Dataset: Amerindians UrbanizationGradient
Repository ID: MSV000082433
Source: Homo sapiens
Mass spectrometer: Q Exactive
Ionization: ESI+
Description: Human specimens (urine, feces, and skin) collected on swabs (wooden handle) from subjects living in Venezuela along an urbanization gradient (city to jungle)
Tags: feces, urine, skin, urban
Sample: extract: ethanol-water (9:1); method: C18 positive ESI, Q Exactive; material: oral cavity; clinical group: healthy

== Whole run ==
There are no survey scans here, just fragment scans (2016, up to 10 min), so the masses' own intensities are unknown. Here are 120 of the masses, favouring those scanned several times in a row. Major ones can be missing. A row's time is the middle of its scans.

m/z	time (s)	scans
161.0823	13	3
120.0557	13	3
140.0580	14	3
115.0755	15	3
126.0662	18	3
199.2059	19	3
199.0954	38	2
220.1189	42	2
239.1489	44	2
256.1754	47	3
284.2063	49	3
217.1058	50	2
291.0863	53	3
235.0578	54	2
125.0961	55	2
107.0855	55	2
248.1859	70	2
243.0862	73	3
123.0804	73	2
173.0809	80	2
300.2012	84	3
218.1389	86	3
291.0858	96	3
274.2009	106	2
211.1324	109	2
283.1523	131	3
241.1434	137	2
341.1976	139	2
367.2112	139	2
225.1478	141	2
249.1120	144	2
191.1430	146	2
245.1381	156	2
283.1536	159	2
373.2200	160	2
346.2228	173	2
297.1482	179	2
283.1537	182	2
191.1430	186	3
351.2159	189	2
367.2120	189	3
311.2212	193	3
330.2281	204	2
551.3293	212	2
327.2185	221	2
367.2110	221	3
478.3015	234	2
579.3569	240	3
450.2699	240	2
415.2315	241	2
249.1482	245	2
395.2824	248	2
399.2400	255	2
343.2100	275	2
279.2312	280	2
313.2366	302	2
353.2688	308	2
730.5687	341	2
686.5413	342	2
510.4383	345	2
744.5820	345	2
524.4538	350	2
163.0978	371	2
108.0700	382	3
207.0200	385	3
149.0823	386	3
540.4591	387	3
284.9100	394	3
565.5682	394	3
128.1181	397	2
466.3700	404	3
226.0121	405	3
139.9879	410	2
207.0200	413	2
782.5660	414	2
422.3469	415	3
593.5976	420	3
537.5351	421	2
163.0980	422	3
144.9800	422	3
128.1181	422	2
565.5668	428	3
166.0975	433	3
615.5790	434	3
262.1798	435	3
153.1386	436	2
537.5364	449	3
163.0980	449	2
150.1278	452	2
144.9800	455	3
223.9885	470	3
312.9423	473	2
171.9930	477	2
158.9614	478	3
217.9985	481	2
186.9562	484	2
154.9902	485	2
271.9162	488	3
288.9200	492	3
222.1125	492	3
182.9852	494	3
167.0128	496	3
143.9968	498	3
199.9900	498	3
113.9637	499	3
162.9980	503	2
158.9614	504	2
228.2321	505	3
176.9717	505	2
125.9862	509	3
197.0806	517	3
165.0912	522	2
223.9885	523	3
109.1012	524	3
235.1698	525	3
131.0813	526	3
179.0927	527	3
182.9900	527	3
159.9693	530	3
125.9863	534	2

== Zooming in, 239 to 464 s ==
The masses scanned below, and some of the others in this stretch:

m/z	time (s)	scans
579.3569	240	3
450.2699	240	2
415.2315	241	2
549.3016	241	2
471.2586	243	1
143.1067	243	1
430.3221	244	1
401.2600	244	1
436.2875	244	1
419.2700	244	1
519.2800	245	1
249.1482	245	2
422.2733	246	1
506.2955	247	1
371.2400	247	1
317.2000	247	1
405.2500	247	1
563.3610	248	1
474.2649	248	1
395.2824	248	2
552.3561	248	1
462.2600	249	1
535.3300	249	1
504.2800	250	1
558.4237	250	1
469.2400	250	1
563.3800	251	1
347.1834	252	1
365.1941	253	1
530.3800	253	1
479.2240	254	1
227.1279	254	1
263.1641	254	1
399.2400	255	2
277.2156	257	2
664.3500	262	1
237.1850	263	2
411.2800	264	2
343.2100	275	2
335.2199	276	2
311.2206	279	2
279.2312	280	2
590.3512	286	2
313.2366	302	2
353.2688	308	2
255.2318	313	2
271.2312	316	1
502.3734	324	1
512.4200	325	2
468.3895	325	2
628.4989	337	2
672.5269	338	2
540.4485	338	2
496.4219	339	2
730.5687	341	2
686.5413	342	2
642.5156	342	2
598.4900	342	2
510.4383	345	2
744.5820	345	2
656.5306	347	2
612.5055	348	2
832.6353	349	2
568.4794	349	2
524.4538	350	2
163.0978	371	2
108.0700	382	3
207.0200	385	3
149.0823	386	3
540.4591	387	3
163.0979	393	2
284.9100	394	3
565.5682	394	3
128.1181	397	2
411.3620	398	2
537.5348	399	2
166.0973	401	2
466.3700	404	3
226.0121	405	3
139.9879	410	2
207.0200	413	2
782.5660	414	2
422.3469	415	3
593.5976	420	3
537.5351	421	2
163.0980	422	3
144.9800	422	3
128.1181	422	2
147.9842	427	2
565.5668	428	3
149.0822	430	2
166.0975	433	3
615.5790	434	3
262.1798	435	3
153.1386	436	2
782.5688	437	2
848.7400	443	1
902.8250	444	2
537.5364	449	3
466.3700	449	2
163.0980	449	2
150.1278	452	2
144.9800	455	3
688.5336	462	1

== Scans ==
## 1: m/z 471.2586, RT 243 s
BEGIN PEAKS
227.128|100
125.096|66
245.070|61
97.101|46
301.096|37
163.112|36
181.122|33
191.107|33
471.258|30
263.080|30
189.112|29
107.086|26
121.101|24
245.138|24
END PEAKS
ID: Likely formula C24H38O9 ([M+H]+, ion C24H39O9+). (p = 0.77).
Assigned peaks:
  97.101 = C7H13+
  107.086 = C8H11+
  163.112 = C11H15O+
  181.122 = C11H17O2+
  189.112 = C9H17O4+
  191.107 = C12H15O2+
  227.128 = C12H19O4+
  245.138 = C12H21O5+
  471.258 = precursor

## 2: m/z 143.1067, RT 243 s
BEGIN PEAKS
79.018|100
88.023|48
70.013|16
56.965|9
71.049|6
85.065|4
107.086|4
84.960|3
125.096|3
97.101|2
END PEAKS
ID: Likely formula C8H14O2 ([M+H]+, ion C8H15O2+). Some main peaks are unassigned, so the spectrum may be mixed.

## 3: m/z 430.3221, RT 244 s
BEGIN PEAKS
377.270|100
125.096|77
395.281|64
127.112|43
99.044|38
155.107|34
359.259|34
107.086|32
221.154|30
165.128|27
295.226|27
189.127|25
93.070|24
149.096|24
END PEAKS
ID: Fragments with one fitting formula: 149.096 C10H13O+, 127.112 C8H15O+, 107.086 C8H11+, 99.044 C5H7O2+, 93.070 C7H9+.

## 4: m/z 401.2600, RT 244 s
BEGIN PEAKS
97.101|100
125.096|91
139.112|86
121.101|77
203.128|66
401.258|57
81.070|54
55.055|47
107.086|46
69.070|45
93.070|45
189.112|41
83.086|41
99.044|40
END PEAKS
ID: Fragments with one fitting formula: 107.086 C8H11+, 99.044 C5H7O2+, 97.101 C7H13+, 93.070 C7H9+, 83.086 C6H11+, 81.070 C6H9+, 69.070 C5H9+, 55.055 C4H7+.

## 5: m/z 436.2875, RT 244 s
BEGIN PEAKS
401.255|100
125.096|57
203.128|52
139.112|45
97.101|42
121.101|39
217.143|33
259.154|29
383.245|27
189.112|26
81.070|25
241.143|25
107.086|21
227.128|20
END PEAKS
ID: Tentative composition C21H42NO8+.
Assigned peaks:
  81.070 = C6H9+
  97.101 = C7H13+
  107.086 = C8H11+
  139.112 = C9H15O+
  189.112 = C9H17O4+
  203.128 = C10H19O4+
  217.143 = C11H21O4+
  227.128 = C12H19O4+
  259.154 = C13H23O5+
  383.245 = C21H35O6+
  401.255 = C21H37O7+

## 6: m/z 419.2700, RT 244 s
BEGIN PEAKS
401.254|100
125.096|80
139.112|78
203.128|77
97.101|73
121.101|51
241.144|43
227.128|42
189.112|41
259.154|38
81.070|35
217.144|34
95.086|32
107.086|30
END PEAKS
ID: Fragments with one fitting formula: 139.112 C9H15O+, 107.086 C8H11+, 97.101 C7H13+, 95.086 C7H11+, 81.070 C6H9+.

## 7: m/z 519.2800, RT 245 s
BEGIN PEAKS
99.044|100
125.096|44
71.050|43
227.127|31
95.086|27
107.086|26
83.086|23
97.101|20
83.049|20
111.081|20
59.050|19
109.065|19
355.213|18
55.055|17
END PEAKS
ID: Candidate ion formulas, none certain: C25H43O11+, score 0.84. Assuming C25H43O11+: assigned ions: 355.213 C19H31O6+, 227.127 C12H19O4+, 111.081 C7H11O+, 109.065 C7H9O+, 107.086 C8H11+, 99.044 C5H7O2+, 97.101 C7H13+, 95.086 C7H11+, 83.086 C6H11+, 83.049 C5H7O+, 71.050 C4H7O+, 59.050 C3H7O+, 55.055 C4H7+.

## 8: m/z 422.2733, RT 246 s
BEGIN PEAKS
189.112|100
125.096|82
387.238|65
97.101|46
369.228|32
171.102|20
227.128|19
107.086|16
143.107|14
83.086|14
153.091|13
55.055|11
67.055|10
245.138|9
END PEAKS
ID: Likely formula C20H36O8 ([M+NH4]+, ion C20H40NO8+). A better scan would help confirm this. (p = 0.83).
Assigned peaks:
  55.055 = C4H7+
  67.055 = C5H7+
  83.086 = C6H11+
  97.101 = C7H13+
  107.086 = C8H11+
  143.107 = C8H15O2+
  153.091 = C9H13O2+
  171.102 = C9H15O3+
  189.112 = C9H17O4+
  227.128 = C12H19O4+
  245.138 = C12H21O5+
  369.228 = C20H33O6+
  387.238 = C20H35O7+

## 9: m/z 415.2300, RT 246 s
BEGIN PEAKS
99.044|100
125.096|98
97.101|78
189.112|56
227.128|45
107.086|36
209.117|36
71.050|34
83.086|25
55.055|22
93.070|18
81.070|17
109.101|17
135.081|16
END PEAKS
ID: Tentative composition C21H35O8+. A better scan would help confirm this. (p = 0.87).
Assigned peaks:
  55.055 = C4H7+
  71.050 = C4H7O+
  81.070 = C6H9+
  83.086 = C6H11+
  93.070 = C7H9+
  97.101 = C7H13+
  99.044 = C5H7O2+
  107.086 = C8H11+
  109.101 = C8H13+
  189.112 = C9H17O4+
  209.117 = C12H17O3+
  227.128 = C12H19O4+

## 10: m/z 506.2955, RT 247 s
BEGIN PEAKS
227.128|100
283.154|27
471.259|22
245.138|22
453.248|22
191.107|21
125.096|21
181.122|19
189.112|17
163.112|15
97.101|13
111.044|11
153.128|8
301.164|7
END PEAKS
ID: Likely formula C24H40O10 ([M+NH4]+, ion C24H44NO10+). (p = 0.88).
Assigned peaks:
  97.101 = C7H13+
  111.044 = C6H7O2+
  153.128 = C10H17O+
  163.112 = C11H15O+
  181.122 = C11H17O2+
  189.112 = C9H17O4+
  191.107 = C12H15O2+
  227.128 = C12H19O4+
  245.138 = C12H21O5+
  283.154 = C15H23O5+
  301.164 = C15H25O6+
  453.248 = C24H37O8+
  471.259 = C24H39O9+

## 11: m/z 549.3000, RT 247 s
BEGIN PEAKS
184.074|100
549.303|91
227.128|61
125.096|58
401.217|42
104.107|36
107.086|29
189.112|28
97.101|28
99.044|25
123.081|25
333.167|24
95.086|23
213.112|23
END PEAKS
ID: Candidate ion formulas, none certain: C29H45N2O6S+, score 0.39. Fragments with one fitting formula: 107.086 C8H11+, 104.107 C5H14NO+, 97.101 C7H13+, 95.086 C7H11+.

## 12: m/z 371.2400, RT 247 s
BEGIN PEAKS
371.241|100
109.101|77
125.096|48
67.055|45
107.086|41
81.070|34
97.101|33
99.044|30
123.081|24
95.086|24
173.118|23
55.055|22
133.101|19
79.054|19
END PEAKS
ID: Likely formula C18H36O6 ([M+Na]+, ion C18H36NaO6+). Another ion of the same compound would help confirm this. (p = 0.83).
Assigned peaks:
  55.055 = C4H7+
  67.055 = C5H7+
  79.054 = C6H7+
  81.070 = C6H9+
  95.086 = C7H11+
  97.101 = C7H13+
  99.044 = C5H7O2+
  107.086 = C8H11+
  109.101 = C8H13+
  133.101 = C10H13+
  173.118 = C9H17O3+
  371.241 = precursor

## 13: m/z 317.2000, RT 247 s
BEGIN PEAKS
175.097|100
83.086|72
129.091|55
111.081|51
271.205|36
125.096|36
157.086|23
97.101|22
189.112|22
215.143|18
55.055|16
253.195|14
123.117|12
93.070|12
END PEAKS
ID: Fragments with one fitting formula: 123.117 C9H15+, 111.081 C7H11O+, 97.101 C7H13+, 93.070 C7H9+, 83.086 C6H11+, 55.055 C4H7+.

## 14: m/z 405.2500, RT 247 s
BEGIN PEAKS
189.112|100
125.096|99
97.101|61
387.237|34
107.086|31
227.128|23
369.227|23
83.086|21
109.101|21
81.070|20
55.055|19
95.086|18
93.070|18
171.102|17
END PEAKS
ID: Tentative composition C20H37O8+.
Assigned peaks:
  55.055 = C4H7+
  81.070 = C6H9+
  83.086 = C6H11+
  93.070 = C7H9+
  95.086 = C7H11+
  97.101 = C7H13+
  107.086 = C8H11+
  109.101 = C8H13+
  171.102 = C9H15O3+
  189.112 = C9H17O4+
  227.128 = C12H19O4+
  369.227 = C20H33O6+
  387.237 = C20H35O7+

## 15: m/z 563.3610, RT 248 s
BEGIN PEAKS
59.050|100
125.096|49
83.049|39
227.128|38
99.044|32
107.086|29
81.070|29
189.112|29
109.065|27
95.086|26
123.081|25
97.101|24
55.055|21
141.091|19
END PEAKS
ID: Candidate ion formulas, none certain: C32H51O8+, score 0.19. Fragments with one fitting formula: 141.091 C8H13O2+, 109.065 C7H9O+, 107.086 C8H11+, 97.101 C7H13+, 95.086 C7H11+, 83.049 C5H7O+, 81.070 C6H9+, 59.050 C3H7O+, 55.055 C4H7+.

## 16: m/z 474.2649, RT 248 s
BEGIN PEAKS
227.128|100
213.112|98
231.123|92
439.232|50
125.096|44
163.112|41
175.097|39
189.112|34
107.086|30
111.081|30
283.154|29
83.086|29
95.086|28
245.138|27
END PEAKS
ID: Fragments with one fitting formula: 107.086 C8H11+, 95.086 C7H11+, 83.086 C6H11+.

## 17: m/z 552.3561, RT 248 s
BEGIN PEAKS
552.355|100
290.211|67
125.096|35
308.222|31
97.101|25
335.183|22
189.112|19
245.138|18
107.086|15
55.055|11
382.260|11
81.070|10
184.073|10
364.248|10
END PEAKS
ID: Fragments with one fitting formula: 107.086 C8H11+, 97.101 C7H13+, 81.070 C6H9+, 55.055 C4H7+.

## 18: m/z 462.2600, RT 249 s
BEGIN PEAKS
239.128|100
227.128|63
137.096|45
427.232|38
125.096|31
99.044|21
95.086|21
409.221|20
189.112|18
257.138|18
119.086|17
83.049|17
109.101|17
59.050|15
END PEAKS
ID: Candidate ion formulas, none certain: C24H36N3O6+, score 0.28. Fragments with one fitting formula: 137.096 C9H13O+, 119.086 C9H11+, 109.101 C8H13+, 99.044 C5H7O2+, 95.086 C7H11+, 83.049 C5H7O+, 59.050 C3H7O+.

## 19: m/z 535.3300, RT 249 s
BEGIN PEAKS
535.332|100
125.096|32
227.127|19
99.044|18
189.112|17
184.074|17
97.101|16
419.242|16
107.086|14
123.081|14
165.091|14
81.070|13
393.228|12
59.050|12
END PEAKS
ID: Fragments with one fitting formula: 107.086 C8H11+, 99.044 C5H7O2+, 97.101 C7H13+, 81.070 C6H9+, 59.050 C3H7O+.

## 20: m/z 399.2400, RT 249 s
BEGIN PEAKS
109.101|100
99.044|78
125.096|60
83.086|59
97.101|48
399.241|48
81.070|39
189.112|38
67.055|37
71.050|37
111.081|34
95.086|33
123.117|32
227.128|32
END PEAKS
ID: Likely formula C21H34O7 ([M+H]+, ion C21H35O7+). (p = 0.84).
Assigned peaks:
  67.055 = C5H7+
  71.050 = C4H7O+
  81.070 = C6H9+
  83.086 = C6H11+
  95.086 = C7H11+
  97.101 = C7H13+
  99.044 = C5H7O2+
  109.101 = C8H13+
  111.081 = C7H11O+
  123.117 = C9H15+
  189.112 = C9H17O4+
  227.128 = C12H19O4+
  399.241 = precursor

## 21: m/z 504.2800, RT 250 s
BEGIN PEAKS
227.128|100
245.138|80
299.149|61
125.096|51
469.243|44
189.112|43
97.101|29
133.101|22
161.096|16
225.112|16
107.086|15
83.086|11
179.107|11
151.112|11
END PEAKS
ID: Candidate ion formulas, none certain: C24H42NO10+, score 0.79. Top candidate: [M+NH4]+ of C24H38O10. Assuming C24H42NO10+: assigned product ions: 469.243 C24H37O9+, 299.149 C15H23O6+, 245.138 C12H21O5+, 227.128 C12H19O4+, 225.112 C12H17O4+, 189.112 C9H17O4+, 179.107 C11H15O2+, 161.096 C11H13O+, 151.112 C10H15O+, 133.101 C10H13+, 107.086 C8H11+, 97.101 C7H13+, 83.086 C6H11+. Mass differences fit H2O + NH3 to 469.243.

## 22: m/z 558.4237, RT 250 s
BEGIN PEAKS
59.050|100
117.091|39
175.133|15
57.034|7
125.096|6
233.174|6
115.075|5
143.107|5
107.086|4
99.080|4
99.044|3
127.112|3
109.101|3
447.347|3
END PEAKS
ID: C27H56O10, seen as [M+NH4]+; assigned to PPG (9), CC(O)COC(C)COC(C)COC(C)COC(C)COC(C)COC(C)COC(C)COC(C)CO. (p = 0.91). Class: Organooxygen compounds.
Structure candidates for C27H56O10 [M+NH4]+, most likely first:
  PPG (9), CC(O)COC(C)COC(C)COC(C)COC(C)COC(C)COC(C)COC(C)COC(C)CO (91%)
  none of these (9%)
Assigned peaks:
  57.034 = C3H5O+
  59.050 = C3H7O+
  107.086 = C8H11+
  115.075 = C6H11O2+
  117.091 = C6H13O2+
  143.107 = C8H15O2+
  175.133 = C9H19O3+
  233.174 = C12H25O4+

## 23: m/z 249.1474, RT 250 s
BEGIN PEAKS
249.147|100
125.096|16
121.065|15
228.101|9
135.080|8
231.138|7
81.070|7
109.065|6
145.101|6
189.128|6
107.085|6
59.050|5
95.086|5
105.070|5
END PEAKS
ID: Likely formula C15H20O3 ([M+H]+, ion C15H21O3+). A better scan would help confirm this. (p = 0.80).
Assigned peaks:
  59.050 = C3H7O+
  81.070 = C6H9+
  95.086 = C7H11+
  105.070 = C8H9+
  107.085 = C8H11+
  109.065 = C7H9O+
  121.065 = C8H9O+
  145.101 = C11H13+
  189.128 = C13H17O+
  231.138 = C15H19O2+
  249.147 = precursor

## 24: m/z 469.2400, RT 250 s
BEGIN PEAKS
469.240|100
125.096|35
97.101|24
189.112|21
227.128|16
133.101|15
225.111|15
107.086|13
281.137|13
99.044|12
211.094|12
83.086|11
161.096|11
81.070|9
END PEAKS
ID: Tentative composition C22H38NaO9+.
Assigned peaks:
  81.070 = C6H9+
  83.086 = C6H11+
  97.101 = C7H13+
  99.044 = C5H7O2+
  107.086 = C8H11+
  133.101 = C10H13+
  161.096 = C11H13O+
  189.112 = C9H17O4+
  211.094 = C9H16NaO4+
  225.111 = C10H18NaO4+
  227.128 = C12H19O4+
  281.137 = C13H22NaO5+
  469.240 = precursor

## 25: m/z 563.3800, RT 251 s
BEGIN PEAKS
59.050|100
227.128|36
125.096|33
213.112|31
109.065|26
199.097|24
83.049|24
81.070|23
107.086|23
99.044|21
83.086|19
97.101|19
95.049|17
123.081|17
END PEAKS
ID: Elutes with scan 22, and together they fit one molecule, C27H56O10, as [M+NH4]+ there and [M+Na]+ here. Tentatively PPG (9), CC(O)COC(C)COC(C)COC(C)COC(C)COC(C)COC(C)COC(C)COC(C)CO (C27H56O10, [M+Na]+). Another ion of the same compound would help confirm this. (p = 0.65).
Assigned peaks:
  59.050 = C3H7O+
  81.070 = C6H9+
  83.049 = C5H7O+
  83.086 = C6H11+
  95.049 = C6H7O+
  97.101 = C7H13+
  99.044 = C5H7O2+
  107.086 = C8H11+
  109.065 = C7H9O+
  199.097 = C10H15O4+
  213.112 = C11H17O4+
  227.128 = C12H19O4+

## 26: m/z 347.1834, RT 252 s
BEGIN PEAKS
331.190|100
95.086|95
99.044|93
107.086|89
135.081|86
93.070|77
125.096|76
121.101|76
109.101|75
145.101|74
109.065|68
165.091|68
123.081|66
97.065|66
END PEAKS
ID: Tentative composition C18H28NaO5+. Another ion of the same compound would help confirm this. (p = 0.85).
Assigned peaks:
  93.070 = C7H9+
  95.086 = C7H11+
  97.065 = C6H9O+
  99.044 = C5H7O2+
  107.086 = C8H11+
  109.065 = C7H9O+
  109.101 = C8H13+
  145.101 = C11H13+
  165.091 = C10H13O2+

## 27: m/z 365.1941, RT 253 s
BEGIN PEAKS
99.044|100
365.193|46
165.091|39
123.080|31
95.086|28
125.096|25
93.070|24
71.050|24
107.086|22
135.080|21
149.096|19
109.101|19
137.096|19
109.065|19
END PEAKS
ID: Likely formula C18H30O6 ([M+Na]+, ion C18H30NaO6+). Another ion of the same compound would help confirm this. (p = 0.75).
Assigned peaks:
  71.050 = C4H7O+
  93.070 = C7H9+
  95.086 = C7H11+
  99.044 = C5H7O2+
  107.086 = C8H11+
  109.065 = C7H9O+
  109.101 = C8H13+
  137.096 = C9H13O+
  149.096 = C10H13O+
  165.091 = C10H13O2+
  365.193 = precursor

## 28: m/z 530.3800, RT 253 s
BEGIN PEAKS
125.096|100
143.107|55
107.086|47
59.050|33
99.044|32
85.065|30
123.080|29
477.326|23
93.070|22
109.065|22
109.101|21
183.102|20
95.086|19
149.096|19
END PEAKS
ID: Candidate ion formulas, none certain: C27H52N3O7+, score 0.17. Fragments with one fitting formula: 143.107 C8H15O2+, 109.101 C8H13+, 109.065 C7H9O+, 107.086 C8H11+, 99.044 C5H7O2+, 95.086 C7H11+, 93.070 C7H9+, 85.065 C5H9O+, 59.050 C3H7O+.

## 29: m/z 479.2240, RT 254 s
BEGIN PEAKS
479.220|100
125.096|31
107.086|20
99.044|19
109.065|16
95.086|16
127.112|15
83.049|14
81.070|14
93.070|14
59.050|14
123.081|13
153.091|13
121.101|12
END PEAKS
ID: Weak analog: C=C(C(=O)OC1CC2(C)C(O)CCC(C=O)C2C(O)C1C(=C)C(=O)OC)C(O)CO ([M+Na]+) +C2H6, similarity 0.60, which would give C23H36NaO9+. Fragments with one fitting formula: 127.112 C8H15O+, 107.086 C8H11+, 99.044 C5H7O2+, 95.086 C7H11+, 93.070 C7H9+, 83.049 C5H7O+, 81.070 C6H9+, 59.050 C3H7O+.

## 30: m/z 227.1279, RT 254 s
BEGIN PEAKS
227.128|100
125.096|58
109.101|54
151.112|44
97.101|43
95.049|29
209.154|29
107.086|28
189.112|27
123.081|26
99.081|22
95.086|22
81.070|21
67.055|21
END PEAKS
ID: Likely formula C12H18O4 ([M+H]+, ion C12H19O4+). (p = 0.74).
Assigned peaks:
  67.055 = C5H7+
  81.070 = C6H9+
  95.049 = C6H7O+
  95.086 = C7H11+
  97.101 = C7H13+
  99.081 = C6H11O+
  107.086 = C8H11+
  109.101 = C8H13+
  151.112 = C10H15O+
  189.112 = C9H17O4+
  227.128 = precursor

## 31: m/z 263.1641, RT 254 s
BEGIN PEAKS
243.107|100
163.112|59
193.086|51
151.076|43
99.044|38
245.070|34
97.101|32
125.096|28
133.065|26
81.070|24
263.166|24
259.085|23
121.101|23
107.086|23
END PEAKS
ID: Composition C16H23O3+; not identified further. (p = 1.00).
Assigned peaks:
  81.070 = C6H9+
  97.101 = C7H13+
  99.044 = C5H7O2+
  107.086 = C8H11+
  133.065 = C9H9O+
  151.076 = C9H11O2+
  163.112 = C11H15O+
  193.086 = C11H13O3+
  263.166 = precursor

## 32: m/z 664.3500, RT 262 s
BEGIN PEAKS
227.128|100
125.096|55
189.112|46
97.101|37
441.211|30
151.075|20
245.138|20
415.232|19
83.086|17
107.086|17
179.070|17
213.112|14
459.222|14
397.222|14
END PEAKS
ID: Tentative composition C31H54NO14+. (p = 0.59).
Assigned peaks:
  83.086 = C6H11+
  97.101 = C7H13+
  107.086 = C8H11+
  151.075 = C9H11O2+
  179.070 = C10H11O3+
  189.112 = C9H17O4+
  213.112 = C11H17O4+
  227.128 = C12H19O4+
  245.138 = C12H21O5+
  397.222 = C21H33O7+
  415.232 = C21H35O8+
  441.211 = C22H33O9+
  459.222 = C22H35O10+

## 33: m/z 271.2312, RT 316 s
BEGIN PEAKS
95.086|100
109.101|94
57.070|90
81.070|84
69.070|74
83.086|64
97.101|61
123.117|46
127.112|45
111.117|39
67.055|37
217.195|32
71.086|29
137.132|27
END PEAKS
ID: Fragments with one fitting formula: 71.086 C5H11+, 69.070 C5H9+, 67.055 C5H7+, 57.070 C4H9+.

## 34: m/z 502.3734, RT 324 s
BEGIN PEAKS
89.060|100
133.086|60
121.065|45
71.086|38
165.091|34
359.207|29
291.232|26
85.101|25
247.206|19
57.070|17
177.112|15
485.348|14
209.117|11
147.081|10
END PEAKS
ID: Composition C27H52NO7+; not identified further. (p = 1.00). Class: Benzene and substituted derivatives.
Assigned peaks:
  57.070 = C4H9+
  71.086 = C5H11+
  85.101 = C6H13+
  121.065 = C8H9O+
  147.081 = C10H11O+
  165.091 = C10H13O2+
  209.117 = C12H17O3+
  247.206 = C17H27O+
  359.207 = C18H31O7+
  485.348 = C27H49O7+

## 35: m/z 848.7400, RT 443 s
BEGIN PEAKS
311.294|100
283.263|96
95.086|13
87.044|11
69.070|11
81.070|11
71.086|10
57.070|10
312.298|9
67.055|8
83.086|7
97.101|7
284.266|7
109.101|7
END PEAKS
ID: Fragments with one fitting formula: 109.101 C8H13+, 97.101 C7H13+, 95.086 C7H11+, 87.044 C4H7O2+, 83.086 C6H11+, 81.070 C6H9+, 71.086 C5H11+, 69.070 C5H9+, 67.055 C5H7+, 57.070 C4H9+.

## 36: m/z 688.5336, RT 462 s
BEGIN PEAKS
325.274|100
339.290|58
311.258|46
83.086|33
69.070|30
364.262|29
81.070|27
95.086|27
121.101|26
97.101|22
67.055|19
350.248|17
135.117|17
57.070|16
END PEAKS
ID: Candidate ion formulas, none certain: C38H74NO9+, score 0.31. Fragments with one fitting formula: 135.117 C10H15+, 97.101 C7H13+, 95.086 C7H11+, 83.086 C6H11+, 81.070 C6H9+, 69.070 C5H9+, 67.055 C5H7+, 57.070 C4H9+.

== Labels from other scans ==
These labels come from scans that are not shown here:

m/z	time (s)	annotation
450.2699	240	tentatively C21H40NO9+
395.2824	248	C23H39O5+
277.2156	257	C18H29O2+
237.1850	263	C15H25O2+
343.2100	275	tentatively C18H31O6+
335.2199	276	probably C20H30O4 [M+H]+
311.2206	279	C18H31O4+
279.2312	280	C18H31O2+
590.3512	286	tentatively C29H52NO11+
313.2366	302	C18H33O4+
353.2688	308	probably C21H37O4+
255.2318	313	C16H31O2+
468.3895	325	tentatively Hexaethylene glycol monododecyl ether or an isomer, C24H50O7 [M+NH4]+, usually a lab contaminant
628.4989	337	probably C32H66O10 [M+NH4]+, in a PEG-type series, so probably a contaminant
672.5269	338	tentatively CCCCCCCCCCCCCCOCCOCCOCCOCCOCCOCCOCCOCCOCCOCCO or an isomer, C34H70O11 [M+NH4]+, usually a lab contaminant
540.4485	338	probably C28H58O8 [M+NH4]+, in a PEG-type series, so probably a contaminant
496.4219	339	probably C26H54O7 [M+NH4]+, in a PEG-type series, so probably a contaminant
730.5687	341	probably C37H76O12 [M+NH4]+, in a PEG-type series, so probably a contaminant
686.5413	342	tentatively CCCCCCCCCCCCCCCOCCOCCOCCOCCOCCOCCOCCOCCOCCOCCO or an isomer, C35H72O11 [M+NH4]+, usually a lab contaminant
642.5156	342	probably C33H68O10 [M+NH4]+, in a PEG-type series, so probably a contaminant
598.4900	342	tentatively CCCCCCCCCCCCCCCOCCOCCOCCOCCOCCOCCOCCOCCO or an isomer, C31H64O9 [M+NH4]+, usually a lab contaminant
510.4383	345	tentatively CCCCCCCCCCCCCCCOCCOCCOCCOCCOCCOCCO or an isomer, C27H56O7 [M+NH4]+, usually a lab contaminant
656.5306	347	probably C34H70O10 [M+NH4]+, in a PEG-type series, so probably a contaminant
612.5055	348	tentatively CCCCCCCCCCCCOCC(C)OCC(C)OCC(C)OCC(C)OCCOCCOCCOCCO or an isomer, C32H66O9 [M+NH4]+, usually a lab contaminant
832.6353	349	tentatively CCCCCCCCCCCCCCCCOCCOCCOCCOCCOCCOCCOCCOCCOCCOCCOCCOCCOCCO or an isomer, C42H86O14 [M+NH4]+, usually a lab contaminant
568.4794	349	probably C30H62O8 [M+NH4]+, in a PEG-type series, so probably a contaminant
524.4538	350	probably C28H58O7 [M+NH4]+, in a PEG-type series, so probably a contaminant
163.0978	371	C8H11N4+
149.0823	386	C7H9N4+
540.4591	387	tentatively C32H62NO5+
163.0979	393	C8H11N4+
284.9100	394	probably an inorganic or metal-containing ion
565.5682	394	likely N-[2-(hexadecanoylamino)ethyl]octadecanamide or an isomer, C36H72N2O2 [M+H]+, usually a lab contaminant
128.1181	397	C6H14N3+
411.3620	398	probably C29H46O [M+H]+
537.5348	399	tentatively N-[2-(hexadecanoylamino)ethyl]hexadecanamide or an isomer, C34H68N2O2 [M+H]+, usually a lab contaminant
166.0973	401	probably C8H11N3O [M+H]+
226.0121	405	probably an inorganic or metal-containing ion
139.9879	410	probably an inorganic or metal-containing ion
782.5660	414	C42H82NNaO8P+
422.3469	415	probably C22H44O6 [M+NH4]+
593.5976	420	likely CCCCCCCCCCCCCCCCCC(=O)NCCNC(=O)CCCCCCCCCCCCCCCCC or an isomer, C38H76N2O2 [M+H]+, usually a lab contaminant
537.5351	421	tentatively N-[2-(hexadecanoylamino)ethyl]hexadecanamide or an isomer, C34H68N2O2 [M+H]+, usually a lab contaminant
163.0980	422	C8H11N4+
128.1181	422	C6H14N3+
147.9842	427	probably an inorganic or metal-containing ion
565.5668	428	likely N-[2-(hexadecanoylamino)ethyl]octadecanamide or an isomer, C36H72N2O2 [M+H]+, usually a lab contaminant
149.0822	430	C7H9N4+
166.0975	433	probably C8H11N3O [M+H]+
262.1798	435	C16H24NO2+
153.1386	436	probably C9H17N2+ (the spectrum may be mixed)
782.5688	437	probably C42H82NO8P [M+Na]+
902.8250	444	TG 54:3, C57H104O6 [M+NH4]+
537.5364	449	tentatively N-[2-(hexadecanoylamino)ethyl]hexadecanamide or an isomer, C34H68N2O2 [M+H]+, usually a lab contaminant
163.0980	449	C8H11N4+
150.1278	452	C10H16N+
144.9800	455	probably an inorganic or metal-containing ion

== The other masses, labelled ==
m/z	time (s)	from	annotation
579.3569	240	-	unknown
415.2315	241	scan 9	tentatively C21H35O8+
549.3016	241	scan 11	unknown
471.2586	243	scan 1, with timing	probably [M+H-H2O]+ of the molecule that gives 506.2955 (C24H40O10)
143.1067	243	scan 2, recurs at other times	probably C8H14O2 [M+H]+ (the spectrum may be mixed) (perhaps background, or a peak's tail)
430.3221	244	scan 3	unknown
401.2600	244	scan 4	unknown
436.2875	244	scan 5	tentatively C21H42NO8+
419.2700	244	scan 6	unknown
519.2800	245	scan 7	unknown
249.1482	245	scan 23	probably C15H20O3 [M+H]+
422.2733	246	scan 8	probably C20H36O8 [M+NH4]+
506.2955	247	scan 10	probably C24H40O10 [M+NH4]+
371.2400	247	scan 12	probably C18H36O6 [M+Na]+
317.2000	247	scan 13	unknown
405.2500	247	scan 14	tentatively C20H37O8+
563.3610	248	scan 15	unknown
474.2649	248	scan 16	unknown
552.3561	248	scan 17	unknown
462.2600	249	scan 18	unknown
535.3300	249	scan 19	unknown
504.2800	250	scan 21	unknown
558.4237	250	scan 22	PPG (9), C27H56O10 [M+NH4]+, usually a lab contaminant
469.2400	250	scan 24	tentatively C22H38NaO9+
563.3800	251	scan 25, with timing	probably [M+Na]+ of the molecule that gives 558.4237 (PPG (9)), usually a lab contaminant
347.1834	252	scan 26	tentatively C18H28NaO5+
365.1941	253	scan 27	probably C18H30O6 [M+Na]+
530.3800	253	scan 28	unknown
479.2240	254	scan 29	unknown
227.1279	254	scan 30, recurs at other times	probably C12H18O4 [M+H]+ (perhaps background, or a peak's tail)
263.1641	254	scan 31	C16H23O3+
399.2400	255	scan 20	probably C21H34O7 [M+H]+
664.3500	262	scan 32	tentatively C31H54NO14+
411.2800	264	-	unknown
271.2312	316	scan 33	unknown
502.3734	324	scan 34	C27H52NO7+, in a PEG-type series, so probably a contaminant
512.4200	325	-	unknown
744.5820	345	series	likely a PEG-type polymer or detergent, one of a series 44.026 Da apart in neutral mass
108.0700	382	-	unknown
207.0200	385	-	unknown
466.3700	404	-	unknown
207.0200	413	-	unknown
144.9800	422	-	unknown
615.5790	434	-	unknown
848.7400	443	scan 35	unknown
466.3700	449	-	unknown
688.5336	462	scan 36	unknown

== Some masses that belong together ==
- At 247 s, 2 masses probably come from one molecule, C24H40O10: 506.2955 [M+NH4]+ and 471.2586 [M+H-H2O]+.
- At 250 s, 2 masses probably come from one molecule, PPG (9) (C27H56O10), usually a lab contaminant: 558.4237 [M+NH4]+ and 563.3800 [M+Na]+.